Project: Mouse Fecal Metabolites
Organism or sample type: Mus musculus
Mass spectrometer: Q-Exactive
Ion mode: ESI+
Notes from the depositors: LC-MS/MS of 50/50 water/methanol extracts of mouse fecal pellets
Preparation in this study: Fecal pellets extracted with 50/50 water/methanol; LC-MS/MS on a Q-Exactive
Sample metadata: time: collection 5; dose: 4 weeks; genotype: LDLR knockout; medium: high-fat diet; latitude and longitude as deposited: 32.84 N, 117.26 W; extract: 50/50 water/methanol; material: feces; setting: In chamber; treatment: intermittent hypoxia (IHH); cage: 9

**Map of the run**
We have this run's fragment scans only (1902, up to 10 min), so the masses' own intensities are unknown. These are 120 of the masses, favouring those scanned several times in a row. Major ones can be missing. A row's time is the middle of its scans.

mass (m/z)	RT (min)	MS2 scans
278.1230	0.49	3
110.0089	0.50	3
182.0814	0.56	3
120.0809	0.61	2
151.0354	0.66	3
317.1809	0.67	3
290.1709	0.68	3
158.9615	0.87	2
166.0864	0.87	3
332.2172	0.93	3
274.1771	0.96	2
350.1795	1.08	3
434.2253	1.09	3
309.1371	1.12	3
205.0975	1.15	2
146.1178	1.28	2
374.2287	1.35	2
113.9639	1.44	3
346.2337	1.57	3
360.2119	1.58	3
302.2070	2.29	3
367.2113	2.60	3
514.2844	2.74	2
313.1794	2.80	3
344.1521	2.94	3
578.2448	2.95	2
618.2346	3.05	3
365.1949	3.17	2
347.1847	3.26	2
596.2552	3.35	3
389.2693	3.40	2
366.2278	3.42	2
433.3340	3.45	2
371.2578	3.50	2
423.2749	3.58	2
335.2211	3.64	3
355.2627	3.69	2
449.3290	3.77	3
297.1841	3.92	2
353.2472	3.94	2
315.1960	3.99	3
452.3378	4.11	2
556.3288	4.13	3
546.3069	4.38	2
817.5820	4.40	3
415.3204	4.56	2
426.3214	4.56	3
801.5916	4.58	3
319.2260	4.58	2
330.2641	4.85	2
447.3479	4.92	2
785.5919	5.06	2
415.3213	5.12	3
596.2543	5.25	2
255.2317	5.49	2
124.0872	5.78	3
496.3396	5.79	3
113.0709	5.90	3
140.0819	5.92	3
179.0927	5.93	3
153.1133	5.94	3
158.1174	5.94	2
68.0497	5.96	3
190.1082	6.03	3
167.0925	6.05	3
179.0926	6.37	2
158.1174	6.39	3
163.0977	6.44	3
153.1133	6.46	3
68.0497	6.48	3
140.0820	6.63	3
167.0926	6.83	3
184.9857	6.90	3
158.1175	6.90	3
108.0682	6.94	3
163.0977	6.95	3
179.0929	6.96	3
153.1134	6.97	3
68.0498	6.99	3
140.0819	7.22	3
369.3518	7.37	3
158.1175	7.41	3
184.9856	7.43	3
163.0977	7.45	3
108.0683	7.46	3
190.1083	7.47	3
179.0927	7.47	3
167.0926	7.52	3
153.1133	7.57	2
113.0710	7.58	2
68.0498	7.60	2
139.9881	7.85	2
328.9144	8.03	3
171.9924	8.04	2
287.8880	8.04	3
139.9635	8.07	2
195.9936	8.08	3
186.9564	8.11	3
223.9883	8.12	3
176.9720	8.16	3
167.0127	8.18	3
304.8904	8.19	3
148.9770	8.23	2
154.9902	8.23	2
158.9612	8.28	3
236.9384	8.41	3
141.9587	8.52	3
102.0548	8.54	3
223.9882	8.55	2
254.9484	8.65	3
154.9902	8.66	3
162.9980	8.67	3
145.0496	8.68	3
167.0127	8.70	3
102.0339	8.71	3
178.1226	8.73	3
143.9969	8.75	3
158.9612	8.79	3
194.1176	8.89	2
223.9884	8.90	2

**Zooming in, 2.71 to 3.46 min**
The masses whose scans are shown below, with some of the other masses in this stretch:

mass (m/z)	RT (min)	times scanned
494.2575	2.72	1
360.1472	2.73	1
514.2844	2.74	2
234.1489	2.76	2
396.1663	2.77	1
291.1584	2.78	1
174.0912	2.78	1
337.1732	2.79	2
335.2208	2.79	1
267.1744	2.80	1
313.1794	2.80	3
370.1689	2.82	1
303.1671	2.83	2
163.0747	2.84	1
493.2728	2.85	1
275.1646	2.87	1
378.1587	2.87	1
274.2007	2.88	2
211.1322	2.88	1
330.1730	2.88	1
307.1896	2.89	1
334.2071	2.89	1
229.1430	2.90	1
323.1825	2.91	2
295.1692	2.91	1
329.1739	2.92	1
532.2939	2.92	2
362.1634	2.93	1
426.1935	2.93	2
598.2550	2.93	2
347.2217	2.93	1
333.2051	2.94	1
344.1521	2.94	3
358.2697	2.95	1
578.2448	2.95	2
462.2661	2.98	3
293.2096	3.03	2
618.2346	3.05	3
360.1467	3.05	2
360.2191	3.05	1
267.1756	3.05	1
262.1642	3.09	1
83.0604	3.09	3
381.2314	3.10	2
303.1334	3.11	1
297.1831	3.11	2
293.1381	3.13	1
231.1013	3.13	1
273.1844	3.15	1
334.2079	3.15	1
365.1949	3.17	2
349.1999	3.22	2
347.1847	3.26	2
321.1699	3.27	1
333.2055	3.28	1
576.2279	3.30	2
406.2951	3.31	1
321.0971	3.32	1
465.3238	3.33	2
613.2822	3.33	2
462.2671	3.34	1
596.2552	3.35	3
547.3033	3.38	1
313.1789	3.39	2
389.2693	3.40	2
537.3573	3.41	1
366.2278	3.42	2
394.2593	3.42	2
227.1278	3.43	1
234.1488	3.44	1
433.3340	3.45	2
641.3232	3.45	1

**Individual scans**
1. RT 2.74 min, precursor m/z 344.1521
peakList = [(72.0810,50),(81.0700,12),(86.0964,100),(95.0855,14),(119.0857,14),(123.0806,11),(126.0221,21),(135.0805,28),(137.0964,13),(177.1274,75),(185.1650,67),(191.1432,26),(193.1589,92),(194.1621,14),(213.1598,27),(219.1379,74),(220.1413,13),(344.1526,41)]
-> C16H26NO5S+; most likely C16H25NO5S as [M+H]+. No structure assigned. Confidence 0.73.
Assigned peaks:
  72.0810 C4H10N+
  81.0700 C6H9+
  86.0964 C5H12N+
  95.0855 C7H11+
  119.0857 C9H11+
  123.0806 C8H11O+
  126.0221 C2H8NO3S+
  135.0805 C9H11O+
  137.0964 C9H13O+
  177.1274 C12H17O+
  191.1432 C13H19O+
  193.1589 C13H21O+
  219.1379 C14H19O2+
  344.1526 C16H26NO5S+ (precursor)

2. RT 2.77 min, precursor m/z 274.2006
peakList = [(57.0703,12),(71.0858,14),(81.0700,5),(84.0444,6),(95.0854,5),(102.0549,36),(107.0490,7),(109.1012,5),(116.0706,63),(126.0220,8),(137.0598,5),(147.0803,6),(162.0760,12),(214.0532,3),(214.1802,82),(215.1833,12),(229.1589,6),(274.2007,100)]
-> C14H28NO4+; most likely C14H27NO4 as [M+H]+. No structure assigned. Confidence 0.87.
Assigned peaks:
  57.0703 C4H9+
  71.0858 C5H11+
  81.0700 C6H9+
  84.0444 C4H6NO+
  95.0854 C7H11+
  102.0549 C4H8NO2+
  107.0490 C7H7O+
  109.1012 C8H13+
  116.0706 C5H10NO2+
  137.0598 C8H9O2+
  147.0803 C10H11O+
  162.0760 C6H12NO4+
  214.1802 C12H24NO2+ loss of C2H4O2
  274.2007 C14H28NO4+ (precursor)

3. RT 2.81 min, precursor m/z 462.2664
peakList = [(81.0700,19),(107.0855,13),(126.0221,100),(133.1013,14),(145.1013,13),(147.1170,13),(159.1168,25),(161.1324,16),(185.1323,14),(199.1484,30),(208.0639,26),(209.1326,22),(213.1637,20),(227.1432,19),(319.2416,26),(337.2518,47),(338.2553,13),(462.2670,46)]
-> Tentative composition C26H40NO4S+. Confidence 0.64.
Assigned peaks:
  81.0700 C6H9+
  107.0855 C8H11+
  126.0221 C2H8NO3S+
  145.1013 C11H13+
  147.1170 C11H15+
  159.1168 C12H15+
  161.1324 C12H17+
  185.1323 C14H17+
  199.1484 C15H19+
  208.0639 C7H14NO4S+
  209.1326 C16H17+
  213.1637 C16H21+
  227.1432 C16H19O+
  319.2416 C24H31+
  337.2518 C24H33O+
  462.2670 C26H40NO4S+ (precursor)

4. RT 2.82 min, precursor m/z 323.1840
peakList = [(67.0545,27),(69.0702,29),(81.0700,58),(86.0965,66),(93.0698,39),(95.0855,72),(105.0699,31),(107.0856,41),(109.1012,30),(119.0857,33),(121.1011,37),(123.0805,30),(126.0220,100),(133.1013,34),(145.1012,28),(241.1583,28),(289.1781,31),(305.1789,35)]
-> Low-mass fragments fit 145.1012 C11H13+, 119.0857 C9H11+, 109.1012 C8H13+, 107.0856 C8H11+, 105.0699 C8H9+, 95.0855 C7H11+, 93.0698 C7H9+, 86.0965 C5H12N+, 81.0700 C6H9+, 69.0702 C5H9+, 67.0545 C5H7+. Possible markers: 86.0965 (leucine or isoleucine immonium).

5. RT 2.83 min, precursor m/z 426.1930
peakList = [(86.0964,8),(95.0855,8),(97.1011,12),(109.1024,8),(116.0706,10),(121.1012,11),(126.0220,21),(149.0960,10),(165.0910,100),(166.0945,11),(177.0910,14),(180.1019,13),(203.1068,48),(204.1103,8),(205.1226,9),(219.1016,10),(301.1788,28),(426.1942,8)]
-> Tentative composition C21H32NO6S+. Confidence 0.72.
Assigned peaks:
  86.0964 C5H12N+
  95.0855 C7H11+
  97.1011 C7H13+
  109.1024 C8H13+
  116.0706 C5H10NO2+
  126.0220 C2H8NO3S+
  149.0960 C10H13O+
  165.0910 C10H13O2+
  177.0910 C11H13O2+
  180.1019 C10H14NO2+
  203.1068 C13H15O2+
  205.1226 C13H17O2+
  219.1016 C13H15O3+
  301.1788 C19H25O3+
  426.1942 C21H32NO6S+ (precursor)

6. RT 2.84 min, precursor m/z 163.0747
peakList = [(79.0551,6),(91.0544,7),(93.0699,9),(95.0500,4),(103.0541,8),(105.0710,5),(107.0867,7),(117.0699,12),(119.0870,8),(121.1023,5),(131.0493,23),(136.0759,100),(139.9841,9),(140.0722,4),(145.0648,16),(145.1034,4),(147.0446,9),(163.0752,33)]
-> Ion formula C10H11O2+; adduct and structure open. Some main peaks are unassigned, so the spectrum may be mixed.

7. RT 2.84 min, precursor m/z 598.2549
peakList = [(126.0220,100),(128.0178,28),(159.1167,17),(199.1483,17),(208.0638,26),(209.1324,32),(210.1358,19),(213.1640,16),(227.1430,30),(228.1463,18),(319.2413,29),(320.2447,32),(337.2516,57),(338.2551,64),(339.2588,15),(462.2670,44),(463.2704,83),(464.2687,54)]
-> Low-mass fragments fit 159.1167 C12H15+.

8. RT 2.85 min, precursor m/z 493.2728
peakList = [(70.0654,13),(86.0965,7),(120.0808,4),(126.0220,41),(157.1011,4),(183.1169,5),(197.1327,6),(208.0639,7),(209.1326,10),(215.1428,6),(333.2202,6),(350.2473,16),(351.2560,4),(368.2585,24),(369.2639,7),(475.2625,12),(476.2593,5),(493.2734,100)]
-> Neutral losses: H2O to 475.2625. Candidate ion formulas, none certain: C26H41N2O5S+, score 0.53; C29H37N2O5+, score 0.10. Top candidate: [M+H]+ of C26H40N2O5S. If C26H41N2O5S+: assigned product ions: 475.2625 C26H39N2O4S+, 368.2585 C24H34NO2+, 350.2473 C24H32NO+, 215.1428 C15H19O+, 208.0639 C7H14NO4S+, 197.1327 C15H17+, 183.1169 C14H15+, 157.1011 C12H13+, 126.0220 C2H8NO3S+, 120.0808 C8H10N+, 86.0965 C5H12N+, 70.0654 C4H8N+.

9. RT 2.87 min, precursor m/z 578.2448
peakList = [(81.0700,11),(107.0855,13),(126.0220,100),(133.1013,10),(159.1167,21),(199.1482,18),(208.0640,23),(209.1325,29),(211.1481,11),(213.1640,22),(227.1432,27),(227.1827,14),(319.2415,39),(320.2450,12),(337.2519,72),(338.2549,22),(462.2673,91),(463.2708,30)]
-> Tentatively 3-Sulfocholyltaurine, CC(CCC(=O)NCCS(=O)(=O)O)C1CCC2C3C(O)CC4CC(OS(=O)(=O)O)CCC4(C)C3CC(O)C12C or a related isomer (C26H45NO10S2, [M+H-H2O]+). Confidence 0.52. Likely class: Steroids and steroid derivatives.
Assigned peaks:
  81.0700 C6H9+
  107.0855 C8H11+
  126.0220 C2H8NO3S+
  159.1167 C12H15+
  199.1482 C15H19+
  208.0640 C7H14NO4S+
  209.1325 C16H17+
  211.1481 C16H19+
  213.1640 C16H21+
  227.1432 C16H19O+
  227.1827 C14H27S+
  319.2415 C24H31+
  337.2519 C24H33O+
Possible structures (probability):
  3-Sulfocholyltaurine, CC(CCC(=O)NCCS(=O)(=O)O)C1CCC2C3C(O)CC4CC(OS(=O)(=O)O)CCC4(C)C3CC(O)C12C as [M+H-H2O]+, p=0.20
  CC(CCC(=O)NCCS(=O)(=O)O)C1CCC2C3C(OS(=O)(=O)O)CC4CC(O)CCC4(C)C3CC(O)C12C as [M+H-H2O]+, p=0.07
  CC(CCC(=O)NCCS(=O)(=O)O)C1CCC2C3C(O)C=C4CC(OS(=O)(=O)O)CCC4(C)C3CCC12C as [M+H]+, p=0.06
  something else, p=0.67

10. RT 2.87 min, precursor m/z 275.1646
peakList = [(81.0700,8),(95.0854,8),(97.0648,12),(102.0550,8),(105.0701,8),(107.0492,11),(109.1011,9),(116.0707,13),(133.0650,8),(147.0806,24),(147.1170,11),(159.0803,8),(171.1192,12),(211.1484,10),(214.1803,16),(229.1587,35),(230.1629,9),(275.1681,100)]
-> Neutral losses: CH2O2 to 229.1587, CH2O2 + H2O to 211.1484. Low-mass fragments fit 147.1170 C11H15+, 109.1011 C8H13+, 105.0701 C8H9+, 95.0854 C7H11+, 81.0700 C6H9+.

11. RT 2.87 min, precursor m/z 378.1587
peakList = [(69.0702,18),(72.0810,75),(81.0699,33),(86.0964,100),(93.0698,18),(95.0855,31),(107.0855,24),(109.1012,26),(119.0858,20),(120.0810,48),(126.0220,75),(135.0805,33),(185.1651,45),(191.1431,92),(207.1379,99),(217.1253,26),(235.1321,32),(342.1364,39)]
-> Tentative composition C16H28NO7S+. Confidence 0.52.
Assigned peaks:
  69.0702 C5H9+
  72.0810 C4H10N+
  81.0699 C6H9+
  86.0964 C5H12N+
  93.0698 C7H9+
  95.0855 C7H11+
  107.0855 C8H11+
  109.1012 C8H13+
  119.0858 C9H11+
  120.0810 C8H10N+
  126.0220 C2H8NO3S+
  135.0805 C9H11O+
  191.1431 C13H19O+
  207.1379 C13H19O2+
  217.1253 C11H21O2S+
  235.1321 C14H19O3+
  342.1364 C16H24NO5S+ loss of 2 H2O

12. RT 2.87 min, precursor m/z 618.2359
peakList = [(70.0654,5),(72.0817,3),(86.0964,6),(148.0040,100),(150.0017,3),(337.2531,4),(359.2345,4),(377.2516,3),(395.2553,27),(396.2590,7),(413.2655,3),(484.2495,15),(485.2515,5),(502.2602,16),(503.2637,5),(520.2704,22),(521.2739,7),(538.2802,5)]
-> Tentatively 3-Sulfocholyltaurine, CC(CCC(=O)NCCS(=O)(=O)O)C1CCC2C3C(O)CC4CC(OS(=O)(=O)O)CCC4(C)C3CC(O)C12C or a related isomer (C26H45NO10S2, [M+Na]+). Confidence 0.52.
Assigned peaks:
  70.0654 C4H8N+
  86.0964 C5H12N+
  520.2704 C26H43NNaO6S+ loss of H2O4S
  538.2802 C26H45NNaO7S+ loss of SO3
Possible structures for C26H45NO10S2 [M+Na]+ (probability):
  3-Sulfocholyltaurine, CC(CCC(=O)NCCS(=O)(=O)O)C1CCC2C3C(O)CC4CC(OS(=O)(=O)O)CCC4(C)C3CC(O)C12C, p=0.14
  CC(CCC(=O)NCCS(=O)(=O)O)C1CCC2C3C(OS(=O)(=O)O)CC4CC(O)CCC4(C)C3CC(O)C12C, p=0.09
  CC(CCC(=O)NCCS(=O)(=O)O)C1CCC2C3C(OS(=O)(=O)O)C(O)C4CC(O)CCC4(C)C3CCC12C, p=0.07
  something else, p=0.70

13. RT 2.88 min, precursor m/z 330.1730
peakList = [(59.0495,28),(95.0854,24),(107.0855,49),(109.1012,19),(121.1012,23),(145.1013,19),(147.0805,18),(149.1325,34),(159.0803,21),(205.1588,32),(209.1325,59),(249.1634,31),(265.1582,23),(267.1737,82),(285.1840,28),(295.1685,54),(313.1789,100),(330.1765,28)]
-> Low-mass fragments fit 149.1325 C11H17+, 145.1013 C11H13+, 109.1012 C8H13+, 107.0855 C8H11+, 95.0854 C7H11+, 59.0495 C3H7O+.

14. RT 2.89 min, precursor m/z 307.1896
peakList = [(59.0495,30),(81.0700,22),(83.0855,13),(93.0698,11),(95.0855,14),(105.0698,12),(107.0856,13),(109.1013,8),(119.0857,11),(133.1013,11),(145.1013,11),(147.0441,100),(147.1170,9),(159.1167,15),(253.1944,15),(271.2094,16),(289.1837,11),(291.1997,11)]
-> Ion formula C18H27O4+; adduct and structure open. Confidence 0.99.
Assigned peaks:
  59.0495 C3H7O+
  81.0700 C6H9+
  83.0855 C6H11+
  93.0698 C7H9+
  95.0855 C7H11+
  105.0698 C8H9+
  107.0856 C8H11+
  109.1013 C8H13+
  119.0857 C9H11+
  145.1013 C11H13+
  147.0441 C9H7O2+
  147.1170 C11H15+
  159.1167 C12H15+

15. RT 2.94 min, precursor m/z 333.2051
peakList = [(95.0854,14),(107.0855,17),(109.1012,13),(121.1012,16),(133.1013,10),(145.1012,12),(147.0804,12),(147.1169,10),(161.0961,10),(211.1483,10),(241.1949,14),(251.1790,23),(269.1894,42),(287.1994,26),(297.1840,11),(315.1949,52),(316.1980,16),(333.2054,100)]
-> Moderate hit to 9-hydroxy-7-(2-hydroxypropan-2-yl)-1,4a-dimethyl-2,3,4,9,10,10a-hexahydrophenanthrene-1-carboxylic acid, CC(C)(O)c1ccc2c(c1)C(O)CC1C(C)(C(=O)O)CCCC21C; C20H28O4 as [M+H]+. The formula is firmer than the structure. Ambiguous: 7beta,18-Dihydroxykaurenolide (C=C1CC23CC1CCC2C1(C)CCCC2(CO)C(=O)OC(C21)C3O) fits too.
Assigned peaks:
  107.0855 C8H11+
  109.1012 C8H13+
  145.1012 C11H13+
  147.0804 C10H11O+
  147.1169 C11H15+
  161.0961 C11H13O+
  211.1483 C16H19+
  241.1949 C18H25+ loss of C2H4O4
  251.1790 C19H23+
  269.1894 C19H25O+ loss of CH2O2 + H2O
  287.1994 C19H27O2+ loss of CH2O2
  297.1840 C20H25O2+ loss of 2 H2O
  315.1949 C20H27O3+ loss of H2O
  333.2054 C20H29O4+ (precursor)

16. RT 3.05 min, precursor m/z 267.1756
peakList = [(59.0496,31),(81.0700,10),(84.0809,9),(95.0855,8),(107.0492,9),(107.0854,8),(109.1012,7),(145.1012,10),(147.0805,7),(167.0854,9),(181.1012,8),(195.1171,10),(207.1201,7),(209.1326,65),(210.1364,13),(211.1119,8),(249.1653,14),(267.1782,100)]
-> Neutral losses: H2O to 249.1653, C4H8 to 211.1119. Low-mass fragments fit 145.1012 C11H13+, 109.1012 C8H13+, 107.0854 C8H11+, 95.0855 C7H11+, 81.0700 C6H9+, 59.0496 C3H7O+.

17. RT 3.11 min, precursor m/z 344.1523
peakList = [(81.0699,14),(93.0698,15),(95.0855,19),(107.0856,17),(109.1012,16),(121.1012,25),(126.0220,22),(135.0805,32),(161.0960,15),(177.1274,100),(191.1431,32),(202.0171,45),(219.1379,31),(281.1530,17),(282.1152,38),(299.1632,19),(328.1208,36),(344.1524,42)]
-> C16H26NO5S+; most likely C16H25NO5S as [M+H]+. No structure assigned. Confidence 0.81.
Assigned peaks:
  81.0699 C6H9+
  93.0698 C7H9+
  95.0855 C7H11+
  107.0856 C8H11+
  109.1012 C8H13+
  126.0220 C2H8NO3S+
  135.0805 C9H11O+
  161.0960 C11H13O+
  177.1274 C12H17O+
  191.1431 C13H19O+
  202.0171 C7H8NO4S+
  219.1379 C14H19O2+
  282.1152 C14H20NO3S+ loss of C2H6O2
  328.1208 C15H22NO5S+ loss of CH4
  344.1524 C16H26NO5S+ (precursor)

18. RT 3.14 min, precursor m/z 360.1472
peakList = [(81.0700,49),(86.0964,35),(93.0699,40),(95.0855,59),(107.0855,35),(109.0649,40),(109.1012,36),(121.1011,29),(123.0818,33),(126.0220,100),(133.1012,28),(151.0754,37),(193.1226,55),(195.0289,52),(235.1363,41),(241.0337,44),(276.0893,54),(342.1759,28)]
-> Low-mass fragments fit 109.1012 C8H13+, 107.0855 C8H11+, 95.0855 C7H11+, 93.0699 C7H9+, 86.0964 C5H12N+, 81.0700 C6H9+. Possible markers: 86.0964 (leucine or isoleucine immonium). Candidate ion formulas, none certain: C16H26NO6S+, score 0.24.

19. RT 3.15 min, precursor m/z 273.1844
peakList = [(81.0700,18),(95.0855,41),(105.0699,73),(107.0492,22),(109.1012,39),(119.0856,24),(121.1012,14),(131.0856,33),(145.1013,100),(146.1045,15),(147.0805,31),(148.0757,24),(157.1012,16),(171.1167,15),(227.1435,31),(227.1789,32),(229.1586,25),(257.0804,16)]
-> Ion formula C18H25O2+; adduct and structure open. Confidence 0.99.
Assigned peaks:
  81.0700 C6H9+
  95.0855 C7H11+
  105.0699 C8H9+
  107.0492 C7H7O+
  109.1012 C8H13+
  119.0856 C9H11+
  131.0856 C10H11+
  145.1013 C11H13+
  147.0805 C10H11O+
  157.1012 C12H13+
  171.1167 C13H15+
  227.1435 C16H19O+ loss of C2H6O
  227.1789 C17H23+ loss of CH2O2
  229.1586 C16H21O+ loss of C2H4O

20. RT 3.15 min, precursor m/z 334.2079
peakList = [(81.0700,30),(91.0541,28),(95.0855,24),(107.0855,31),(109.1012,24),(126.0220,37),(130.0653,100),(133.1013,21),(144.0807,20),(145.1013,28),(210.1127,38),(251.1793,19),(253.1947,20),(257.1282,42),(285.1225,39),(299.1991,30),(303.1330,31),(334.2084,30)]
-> Tentative composition C20H29O4+. The selected precursor is its M+1 isotope peak.

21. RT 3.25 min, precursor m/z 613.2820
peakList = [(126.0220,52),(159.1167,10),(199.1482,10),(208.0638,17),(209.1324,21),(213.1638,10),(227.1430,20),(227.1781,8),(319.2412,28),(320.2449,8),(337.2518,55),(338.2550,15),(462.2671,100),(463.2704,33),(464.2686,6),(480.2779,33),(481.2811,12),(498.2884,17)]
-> Tentatively 3-Sulfocholyltaurine, CC(CCC(=O)NCCS(=O)(=O)O)C1CCC2C3C(O)CC4CC(OS(=O)(=O)O)CCC4(C)C3CC(O)C12C or a related isomer (C26H45NO10S2, [M+NH4]+). Confidence 0.52. Likely class: Steroids and steroid derivatives.
Assigned peaks:
  126.0220 C2H8NO3S+
  159.1167 C12H15+
  199.1482 C15H19+
  208.0638 C7H14NO4S+
  213.1638 C16H21+
  227.1430 C16H19O+
  227.1781 C17H23+
  462.2671 C22H40NO9+
  498.2884 C23H48NO6S2+
Possible structures for C26H45NO10S2 [M+NH4]+ (probability):
  3-Sulfocholyltaurine, CC(CCC(=O)NCCS(=O)(=O)O)C1CCC2C3C(O)CC4CC(OS(=O)(=O)O)CCC4(C)C3CC(O)C12C, p=0.28
  CC(CCC(=O)NCCS(=O)(=O)O)C1CCC2C3C(OS(=O)(=O)O)CC4CC(O)CCC4(C)C3CC(O)C12C, p=0.14
  CC(CCC(=O)NCCS(=O)(=O)O)C1CCC2C3C(O)CC4CC(O)CCC4(C)C3CC(OS(=O)(=O)O)C12C (in silico), p=0.03
  something else, p=0.55

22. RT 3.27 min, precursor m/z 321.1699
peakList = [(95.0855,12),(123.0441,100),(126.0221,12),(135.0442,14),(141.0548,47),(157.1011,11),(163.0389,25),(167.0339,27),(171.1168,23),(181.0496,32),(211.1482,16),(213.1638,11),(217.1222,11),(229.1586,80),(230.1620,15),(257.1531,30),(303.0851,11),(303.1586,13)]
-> Ion formula C18H25O5+; adduct and structure open. Confidence 0.97.
Assigned peaks:
  95.0855 C7H11+
  123.0441 C7H7O2+
  135.0442 C8H7O2+
  141.0548 C7H9O3+
  157.1011 C12H13+
  163.0389 C9H7O3+
  167.0339 C8H7O4+
  171.1168 C13H15+
  181.0496 C9H9O4+
  211.1482 C16H19+
  213.1638 C16H21+
  217.1222 C14H17O2+
  229.1586 C16H21O+ loss of C2H4O4
  257.1531 C17H21O2+ loss of CH2O2 + H2O
  303.1586 C18H23O4+ loss of H2O

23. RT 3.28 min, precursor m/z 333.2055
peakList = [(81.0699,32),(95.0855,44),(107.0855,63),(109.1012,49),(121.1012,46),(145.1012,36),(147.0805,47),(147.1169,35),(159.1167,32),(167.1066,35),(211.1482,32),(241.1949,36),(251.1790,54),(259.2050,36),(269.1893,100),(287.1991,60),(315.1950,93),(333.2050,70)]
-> Level 3: related to the [M+H]+ ion of a known compound, C=CC1(C)CC(O)C2(CCC3C(C)(C(=O)O)CCCC3(C)C2=O)C1, with -H2 (-2.0157 Da). (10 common, 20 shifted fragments) Ion C20H29O4+, neutral C20H28O4. Treat the relationship as a lead only.
Assigned peaks:
  107.0855 C8H11+
  109.1012 C8H13+
  145.1012 C11H13+
  147.1169 C11H15+
  159.1167 C12H15+
  167.1066 C10H15O2+
  211.1482 C16H19+
  241.1949 C18H25+ loss of C2H4O4
  251.1790 C19H23+
  269.1893 C19H25O+ loss of CH2O2 + H2O
  287.1991 C19H27O2+ loss of CH2O2
  315.1950 C20H27O3+ loss of H2O
  333.2050 C20H29O4+ (precursor)

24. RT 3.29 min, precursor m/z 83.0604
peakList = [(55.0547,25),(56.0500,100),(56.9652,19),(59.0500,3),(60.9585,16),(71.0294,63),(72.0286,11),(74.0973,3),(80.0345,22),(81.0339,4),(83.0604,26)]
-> Ion formula C4H7N2+; adduct and structure open. A better scan would help confirm this.

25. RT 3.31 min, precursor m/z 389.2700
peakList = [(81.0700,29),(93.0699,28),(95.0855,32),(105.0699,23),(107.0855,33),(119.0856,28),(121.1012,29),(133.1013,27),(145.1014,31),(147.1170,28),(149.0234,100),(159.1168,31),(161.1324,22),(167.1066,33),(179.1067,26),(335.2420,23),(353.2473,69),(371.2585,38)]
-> Neutral losses: H2O to 371.2585. Low-mass fragments fit 161.1324 C12H17+, 159.1168 C12H15+, 147.1170 C11H15+, 145.1014 C11H13+, 119.0856 C9H11+, 107.0855 C8H11+, 105.0699 C8H9+, 95.0855 C7H11+, 93.0699 C7H9+, 81.0700 C6H9+.

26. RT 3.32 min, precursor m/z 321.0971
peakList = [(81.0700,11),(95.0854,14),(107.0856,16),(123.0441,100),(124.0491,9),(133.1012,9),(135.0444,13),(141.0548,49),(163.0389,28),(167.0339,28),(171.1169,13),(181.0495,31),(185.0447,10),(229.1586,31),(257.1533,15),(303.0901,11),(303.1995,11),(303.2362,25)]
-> C16H17O7+; most likely C16H16O7 as [M+H]+. No structure assigned. Confidence 0.96.
Assigned peaks:
  81.0700 C6H9+
  95.0854 C7H11+
  107.0856 C8H11+
  123.0441 C7H7O2+
  135.0444 C8H7O2+
  141.0548 C7H9O3+
  163.0389 C9H7O3+
  167.0339 C8H7O4+
  171.1169 C13H15+
  181.0495 C9H9O4+
  185.0447 C8H9O5+
Possible structures for C16H16O7 [M+H]+ (probability):
  COc1cc(O)c(C(=O)C(O)Cc2ccc(O)c(O)c2)c(O)c1 (in silico), p=0.12
  something else, p=0.88

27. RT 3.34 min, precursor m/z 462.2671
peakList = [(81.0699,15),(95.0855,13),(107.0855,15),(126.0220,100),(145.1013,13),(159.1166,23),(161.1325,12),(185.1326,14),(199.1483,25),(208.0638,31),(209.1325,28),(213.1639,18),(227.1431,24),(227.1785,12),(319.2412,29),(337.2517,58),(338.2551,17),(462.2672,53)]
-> Tentative composition C26H40NO4S+. Confidence 0.64.
Assigned peaks:
  81.0699 C6H9+
  95.0855 C7H11+
  107.0855 C8H11+
  126.0220 C2H8NO3S+
  145.1013 C11H13+
  159.1166 C12H15+
  161.1325 C12H17+
  185.1326 C14H17+
  199.1483 C15H19+
  208.0638 C7H14NO4S+
  209.1325 C16H17+
  213.1639 C16H21+
  227.1431 C16H19O+
  227.1785 C17H23+
  319.2412 C24H31+
  337.2517 C24H33O+
  462.2672 C26H40NO4S+ (precursor)

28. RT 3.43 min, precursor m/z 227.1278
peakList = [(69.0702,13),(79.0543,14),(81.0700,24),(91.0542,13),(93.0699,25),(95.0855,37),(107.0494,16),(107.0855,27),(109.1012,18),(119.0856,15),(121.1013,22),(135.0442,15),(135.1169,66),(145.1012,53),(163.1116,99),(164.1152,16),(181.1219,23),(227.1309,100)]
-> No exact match. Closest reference: Dodecanedioic acid, O=C(O)CCCCCCCCCCC(=O)O ([M+H]+ 231.1591), shifted by -4.0313 (-H4). (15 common, 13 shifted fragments) Formula C12H18O4, [M+H]+. Treat the relationship as a lead only.
Assigned peaks:
  69.0702 C5H9+
  79.0543 C6H7+
  81.0700 C6H9+
  91.0542 C7H7+
  93.0699 C7H9+
  95.0855 C7H11+
  107.0494 C7H7O+
  107.0855 C8H11+
  109.1012 C8H13+
  119.0856 C9H11+
  135.1169 C10H15+ loss of C2H4O4
  145.1012 C11H13+
  163.1116 C11H15O+ loss of CH2O2 + H2O
  181.1219 C11H17O2+ loss of CH2O2

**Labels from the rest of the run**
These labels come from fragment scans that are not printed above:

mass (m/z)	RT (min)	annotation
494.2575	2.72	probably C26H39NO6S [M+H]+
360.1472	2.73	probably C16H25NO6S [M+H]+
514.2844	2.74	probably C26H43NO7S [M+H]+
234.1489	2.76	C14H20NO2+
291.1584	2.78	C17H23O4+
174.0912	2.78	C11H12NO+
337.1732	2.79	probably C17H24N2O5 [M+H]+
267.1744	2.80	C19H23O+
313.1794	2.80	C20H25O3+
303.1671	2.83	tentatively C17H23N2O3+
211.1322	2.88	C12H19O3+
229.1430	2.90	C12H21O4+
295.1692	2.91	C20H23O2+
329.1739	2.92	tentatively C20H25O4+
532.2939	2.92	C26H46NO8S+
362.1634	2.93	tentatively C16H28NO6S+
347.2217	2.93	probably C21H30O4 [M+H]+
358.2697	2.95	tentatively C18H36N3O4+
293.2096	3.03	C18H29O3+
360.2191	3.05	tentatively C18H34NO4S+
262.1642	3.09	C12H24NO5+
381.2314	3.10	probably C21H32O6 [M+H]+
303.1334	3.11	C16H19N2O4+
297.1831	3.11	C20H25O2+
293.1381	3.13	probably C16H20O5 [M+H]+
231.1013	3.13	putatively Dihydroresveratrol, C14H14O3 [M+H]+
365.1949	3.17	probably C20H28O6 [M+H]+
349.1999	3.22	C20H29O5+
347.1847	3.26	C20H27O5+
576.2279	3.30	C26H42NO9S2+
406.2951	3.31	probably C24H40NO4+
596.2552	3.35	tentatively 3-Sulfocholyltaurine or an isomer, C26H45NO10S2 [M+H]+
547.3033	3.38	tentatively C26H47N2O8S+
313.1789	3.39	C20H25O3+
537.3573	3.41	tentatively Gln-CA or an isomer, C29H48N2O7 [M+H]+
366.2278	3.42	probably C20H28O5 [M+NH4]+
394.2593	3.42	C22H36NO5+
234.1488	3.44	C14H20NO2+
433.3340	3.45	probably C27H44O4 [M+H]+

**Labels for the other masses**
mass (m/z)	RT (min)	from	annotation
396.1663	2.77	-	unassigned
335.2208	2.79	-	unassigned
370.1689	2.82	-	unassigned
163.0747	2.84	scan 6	probably C10H11O2+ (the spectrum may be mixed)
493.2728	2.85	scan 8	unassigned
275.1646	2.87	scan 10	unassigned
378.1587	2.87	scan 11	tentatively C16H28NO7S+
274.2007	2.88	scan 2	probably C14H27NO4 [M+H]+
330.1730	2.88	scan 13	unassigned
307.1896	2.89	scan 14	C18H27O4+
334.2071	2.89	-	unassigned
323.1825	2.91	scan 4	unassigned
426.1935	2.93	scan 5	tentatively C21H32NO6S+
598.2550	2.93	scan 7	unassigned
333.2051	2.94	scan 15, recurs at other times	tentatively 9-hydroxy-7-(2-hydroxypropan-2-yl)-1,4a-dimethyl-2,3,4,9,10,10a-hexahydrophenanthrene-1-carboxylic acid or an isomer, C20H28O4 [M+H]+ (perhaps background, or a peak's tail)
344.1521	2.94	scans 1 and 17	probably C16H25NO5S [M+H]+
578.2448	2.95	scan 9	tentatively 3-Sulfocholyltaurine or an isomer, C26H45NO10S2 [M+H-H2O]+
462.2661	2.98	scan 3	tentatively C26H40NO4S+
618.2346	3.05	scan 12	tentatively 3-Sulfocholyltaurine or an isomer, C26H45NO10S2 [M+Na]+
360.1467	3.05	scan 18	unassigned
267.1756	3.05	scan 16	unassigned
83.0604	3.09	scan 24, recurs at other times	probably C4H7N2+ (perhaps background, or a peak's tail)
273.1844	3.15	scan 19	C18H25O2+
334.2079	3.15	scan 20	perhaps an isotope peak of C20H29O4+
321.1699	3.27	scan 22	C18H25O5+
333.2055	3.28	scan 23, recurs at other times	probably C20H28O4 [M+H]+ (perhaps background, or a peak's tail)
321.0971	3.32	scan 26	probably C16H16O7 [M+H]+
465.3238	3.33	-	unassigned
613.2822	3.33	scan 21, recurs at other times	tentatively 3-Sulfocholyltaurine or an isomer, C26H45NO10S2 [M+NH4]+ (perhaps background, or a peak's tail)
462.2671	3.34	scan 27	tentatively C26H40NO4S+
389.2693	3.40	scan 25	unassigned
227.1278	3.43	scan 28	probably C12H18O4 [M+H]+
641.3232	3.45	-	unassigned